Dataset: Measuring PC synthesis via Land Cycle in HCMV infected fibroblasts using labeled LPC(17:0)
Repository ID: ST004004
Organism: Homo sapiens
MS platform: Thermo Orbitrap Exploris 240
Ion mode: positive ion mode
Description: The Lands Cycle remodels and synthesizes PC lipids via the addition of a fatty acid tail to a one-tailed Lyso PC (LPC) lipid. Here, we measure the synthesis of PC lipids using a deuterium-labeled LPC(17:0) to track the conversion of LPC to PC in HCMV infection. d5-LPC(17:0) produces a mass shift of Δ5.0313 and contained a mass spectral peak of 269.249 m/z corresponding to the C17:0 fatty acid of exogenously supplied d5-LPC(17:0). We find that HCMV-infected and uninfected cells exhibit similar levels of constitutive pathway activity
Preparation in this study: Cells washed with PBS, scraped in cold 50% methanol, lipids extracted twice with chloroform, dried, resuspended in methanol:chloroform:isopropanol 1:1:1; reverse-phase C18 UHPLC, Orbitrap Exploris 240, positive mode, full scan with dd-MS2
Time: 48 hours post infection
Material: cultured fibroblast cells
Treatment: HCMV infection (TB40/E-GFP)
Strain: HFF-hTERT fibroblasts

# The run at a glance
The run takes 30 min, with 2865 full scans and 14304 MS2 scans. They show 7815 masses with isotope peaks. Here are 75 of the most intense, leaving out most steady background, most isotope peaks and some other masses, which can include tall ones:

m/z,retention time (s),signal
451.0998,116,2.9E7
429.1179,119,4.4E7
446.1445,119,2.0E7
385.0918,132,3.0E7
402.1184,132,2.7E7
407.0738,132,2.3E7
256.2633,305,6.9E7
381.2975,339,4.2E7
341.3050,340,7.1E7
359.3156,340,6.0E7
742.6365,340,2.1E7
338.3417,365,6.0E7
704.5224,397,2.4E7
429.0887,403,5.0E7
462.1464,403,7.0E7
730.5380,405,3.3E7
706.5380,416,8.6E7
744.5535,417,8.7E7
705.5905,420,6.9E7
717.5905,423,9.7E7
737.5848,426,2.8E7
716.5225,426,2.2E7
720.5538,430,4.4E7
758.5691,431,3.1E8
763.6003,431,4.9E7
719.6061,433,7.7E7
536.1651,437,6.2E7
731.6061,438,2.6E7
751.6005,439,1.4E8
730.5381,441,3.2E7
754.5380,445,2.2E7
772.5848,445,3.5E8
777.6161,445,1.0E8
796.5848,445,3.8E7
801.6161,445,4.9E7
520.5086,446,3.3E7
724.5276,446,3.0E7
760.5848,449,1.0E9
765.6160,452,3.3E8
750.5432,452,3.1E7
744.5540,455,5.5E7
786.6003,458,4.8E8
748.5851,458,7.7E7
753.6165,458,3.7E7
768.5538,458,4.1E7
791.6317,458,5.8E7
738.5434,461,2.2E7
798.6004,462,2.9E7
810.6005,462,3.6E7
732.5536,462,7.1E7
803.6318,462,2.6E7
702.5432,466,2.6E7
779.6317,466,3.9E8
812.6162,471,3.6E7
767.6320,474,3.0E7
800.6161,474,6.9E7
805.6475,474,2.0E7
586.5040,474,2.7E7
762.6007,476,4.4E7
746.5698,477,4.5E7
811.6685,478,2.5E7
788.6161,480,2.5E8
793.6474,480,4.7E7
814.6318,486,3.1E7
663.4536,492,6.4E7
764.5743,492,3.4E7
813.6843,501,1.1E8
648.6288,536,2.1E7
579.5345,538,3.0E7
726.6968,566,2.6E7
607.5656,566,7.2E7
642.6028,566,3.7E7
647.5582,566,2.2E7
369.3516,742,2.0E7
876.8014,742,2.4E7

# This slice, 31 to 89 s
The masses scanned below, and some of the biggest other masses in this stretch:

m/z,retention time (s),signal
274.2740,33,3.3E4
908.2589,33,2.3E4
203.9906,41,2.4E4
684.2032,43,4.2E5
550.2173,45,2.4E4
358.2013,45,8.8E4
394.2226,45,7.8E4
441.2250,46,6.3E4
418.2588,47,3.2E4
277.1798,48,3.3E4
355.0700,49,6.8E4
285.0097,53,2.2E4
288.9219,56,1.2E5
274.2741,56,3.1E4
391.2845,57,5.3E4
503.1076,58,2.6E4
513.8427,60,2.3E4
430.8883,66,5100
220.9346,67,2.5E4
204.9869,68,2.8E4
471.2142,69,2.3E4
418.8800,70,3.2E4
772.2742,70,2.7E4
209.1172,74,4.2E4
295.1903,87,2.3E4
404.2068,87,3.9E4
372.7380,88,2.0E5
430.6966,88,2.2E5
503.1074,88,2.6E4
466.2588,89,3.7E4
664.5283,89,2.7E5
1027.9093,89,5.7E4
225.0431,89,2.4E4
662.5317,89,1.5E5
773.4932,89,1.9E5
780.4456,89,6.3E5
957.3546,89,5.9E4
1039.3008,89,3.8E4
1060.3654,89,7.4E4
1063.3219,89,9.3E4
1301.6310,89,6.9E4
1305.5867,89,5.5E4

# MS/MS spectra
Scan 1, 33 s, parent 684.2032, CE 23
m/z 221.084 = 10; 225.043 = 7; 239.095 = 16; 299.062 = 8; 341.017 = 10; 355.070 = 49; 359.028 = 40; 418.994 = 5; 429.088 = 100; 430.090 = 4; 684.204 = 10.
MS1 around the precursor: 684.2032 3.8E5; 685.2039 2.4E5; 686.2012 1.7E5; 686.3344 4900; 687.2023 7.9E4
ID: Reads as siloxane background ion. (p = 0.95)

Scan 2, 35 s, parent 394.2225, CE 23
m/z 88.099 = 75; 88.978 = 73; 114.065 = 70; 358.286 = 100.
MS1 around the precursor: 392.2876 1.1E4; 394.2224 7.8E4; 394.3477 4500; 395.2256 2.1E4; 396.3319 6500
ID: Tentative composition C21H32NO6+. This ion alone may not settle the call. Some main peaks are unassigned, so the spectrum may be mixed.

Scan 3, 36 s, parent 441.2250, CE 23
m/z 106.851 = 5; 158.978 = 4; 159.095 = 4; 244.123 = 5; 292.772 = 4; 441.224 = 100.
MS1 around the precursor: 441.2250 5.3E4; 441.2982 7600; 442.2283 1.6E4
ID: Tentative composition C24H34NaO6+. This ion alone may not settle the call.

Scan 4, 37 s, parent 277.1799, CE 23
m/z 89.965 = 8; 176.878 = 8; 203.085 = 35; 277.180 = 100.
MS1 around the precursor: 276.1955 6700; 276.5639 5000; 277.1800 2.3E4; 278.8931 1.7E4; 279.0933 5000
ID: Tentative composition C17H25O3+. A better scan would help confirm this.

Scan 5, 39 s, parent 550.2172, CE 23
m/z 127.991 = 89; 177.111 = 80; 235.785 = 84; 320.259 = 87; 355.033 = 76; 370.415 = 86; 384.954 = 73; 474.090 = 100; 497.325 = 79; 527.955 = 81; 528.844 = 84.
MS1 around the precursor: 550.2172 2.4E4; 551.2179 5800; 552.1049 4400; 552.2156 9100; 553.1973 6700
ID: Tentative composition C26H42NNaO4PS2+. A better scan would help confirm this. Some main peaks are unassigned, so the spectrum may be mixed.

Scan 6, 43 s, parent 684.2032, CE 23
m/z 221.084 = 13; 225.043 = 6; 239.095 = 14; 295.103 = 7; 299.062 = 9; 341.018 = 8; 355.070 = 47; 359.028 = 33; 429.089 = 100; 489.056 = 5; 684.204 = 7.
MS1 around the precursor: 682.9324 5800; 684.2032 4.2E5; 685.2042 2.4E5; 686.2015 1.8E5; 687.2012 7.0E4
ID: Reads as siloxane background ion. (p = 0.95)

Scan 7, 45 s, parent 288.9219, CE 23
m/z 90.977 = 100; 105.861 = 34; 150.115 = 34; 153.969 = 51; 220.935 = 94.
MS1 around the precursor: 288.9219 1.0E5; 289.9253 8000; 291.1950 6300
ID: Reads as inorganic or metal-containing ion. (p = 0.65)

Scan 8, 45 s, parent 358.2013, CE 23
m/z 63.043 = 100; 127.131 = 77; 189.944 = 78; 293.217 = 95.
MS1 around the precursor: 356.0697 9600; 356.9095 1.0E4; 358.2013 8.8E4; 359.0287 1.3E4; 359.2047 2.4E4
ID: Tentative composition C21H28NO4+. Some main peaks are unassigned, so the spectrum may be mixed.

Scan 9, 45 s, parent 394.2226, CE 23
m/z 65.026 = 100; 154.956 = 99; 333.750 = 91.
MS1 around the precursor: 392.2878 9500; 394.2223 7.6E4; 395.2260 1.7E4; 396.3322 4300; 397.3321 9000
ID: Tentative composition C21H32NO6+. This ion alone may not settle the call.

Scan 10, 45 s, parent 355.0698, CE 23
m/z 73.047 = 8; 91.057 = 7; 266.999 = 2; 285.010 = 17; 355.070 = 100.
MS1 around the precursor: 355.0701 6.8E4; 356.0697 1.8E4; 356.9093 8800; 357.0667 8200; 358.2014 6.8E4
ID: Reads as siloxane background ion. (p = 0.95)

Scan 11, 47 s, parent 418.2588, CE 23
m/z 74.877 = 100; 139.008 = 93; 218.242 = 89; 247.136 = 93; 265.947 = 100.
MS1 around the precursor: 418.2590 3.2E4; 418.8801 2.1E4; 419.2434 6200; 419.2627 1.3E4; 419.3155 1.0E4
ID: Tentative composition C24H36NO5+. This ion alone may not settle the call. Some main peaks are unassigned, so the spectrum may be mixed.

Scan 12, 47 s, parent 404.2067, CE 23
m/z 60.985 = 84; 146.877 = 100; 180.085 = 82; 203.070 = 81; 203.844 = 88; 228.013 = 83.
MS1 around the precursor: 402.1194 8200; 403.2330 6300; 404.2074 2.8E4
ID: Tentative composition C22H30NO6+. A better scan would help confirm this. Some main peaks are unassigned, so the spectrum may be mixed.

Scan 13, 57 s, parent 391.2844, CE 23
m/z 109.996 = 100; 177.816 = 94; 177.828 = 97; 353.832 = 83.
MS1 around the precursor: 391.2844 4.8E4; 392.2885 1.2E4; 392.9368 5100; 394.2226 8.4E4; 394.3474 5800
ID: Tentative composition C24H39O4+. Some main peaks are unassigned, so the spectrum may be mixed.

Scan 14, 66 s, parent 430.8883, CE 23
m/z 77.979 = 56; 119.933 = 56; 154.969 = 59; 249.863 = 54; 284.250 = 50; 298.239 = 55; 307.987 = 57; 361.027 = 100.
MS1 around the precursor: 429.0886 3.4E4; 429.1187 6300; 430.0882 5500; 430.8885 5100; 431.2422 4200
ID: Reads as inorganic or metal-containing ion. (p = 0.65)

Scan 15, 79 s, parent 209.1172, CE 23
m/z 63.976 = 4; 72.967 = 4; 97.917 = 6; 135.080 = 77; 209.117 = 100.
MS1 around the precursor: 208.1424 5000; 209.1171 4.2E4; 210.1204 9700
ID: Composition C12H17O3+; not identified further. (p = 0.98)

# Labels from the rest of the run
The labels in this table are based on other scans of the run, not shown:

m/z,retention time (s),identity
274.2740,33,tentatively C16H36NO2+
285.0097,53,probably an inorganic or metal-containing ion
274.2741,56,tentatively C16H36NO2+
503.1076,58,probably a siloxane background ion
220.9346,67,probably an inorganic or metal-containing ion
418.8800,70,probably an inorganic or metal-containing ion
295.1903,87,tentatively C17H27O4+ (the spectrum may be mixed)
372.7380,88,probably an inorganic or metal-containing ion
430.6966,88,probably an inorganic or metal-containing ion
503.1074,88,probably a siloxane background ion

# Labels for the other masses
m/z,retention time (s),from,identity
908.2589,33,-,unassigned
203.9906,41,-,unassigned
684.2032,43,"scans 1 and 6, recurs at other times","probably a siloxane background ion (perhaps background, or a peak's tail)"
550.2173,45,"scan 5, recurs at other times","tentatively C26H42NNaO4PS2+ (the spectrum may be mixed) (perhaps background, or a peak's tail)"
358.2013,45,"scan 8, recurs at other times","tentatively C21H28NO4+ (the spectrum may be mixed) (perhaps background, or a peak's tail)"
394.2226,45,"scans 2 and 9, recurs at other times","tentatively C21H32NO6+ (the spectrum may be mixed) (perhaps background, or a peak's tail)"
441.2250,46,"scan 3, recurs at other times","tentatively C24H34NaO6+ (perhaps background, or a peak's tail)"
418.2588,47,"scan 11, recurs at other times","tentatively C24H36NO5+ (the spectrum may be mixed) (perhaps background, or a peak's tail)"
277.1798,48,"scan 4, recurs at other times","tentatively C17H25O3+ (perhaps background, or a peak's tail)"
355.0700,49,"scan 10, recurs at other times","probably a siloxane background ion (perhaps background, or a peak's tail)"
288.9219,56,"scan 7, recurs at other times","probably an inorganic or metal-containing ion (perhaps background, or a peak's tail)"
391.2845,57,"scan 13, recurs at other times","tentatively C24H39O4+ (the spectrum may be mixed) (perhaps background, or a peak's tail)"
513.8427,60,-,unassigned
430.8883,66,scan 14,probably an inorganic or metal-containing ion
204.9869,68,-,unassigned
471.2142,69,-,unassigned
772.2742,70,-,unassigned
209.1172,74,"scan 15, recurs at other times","C12H17O3+ (perhaps background, or a peak's tail)"
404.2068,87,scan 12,tentatively C22H30NO6+ (the spectrum may be mixed)
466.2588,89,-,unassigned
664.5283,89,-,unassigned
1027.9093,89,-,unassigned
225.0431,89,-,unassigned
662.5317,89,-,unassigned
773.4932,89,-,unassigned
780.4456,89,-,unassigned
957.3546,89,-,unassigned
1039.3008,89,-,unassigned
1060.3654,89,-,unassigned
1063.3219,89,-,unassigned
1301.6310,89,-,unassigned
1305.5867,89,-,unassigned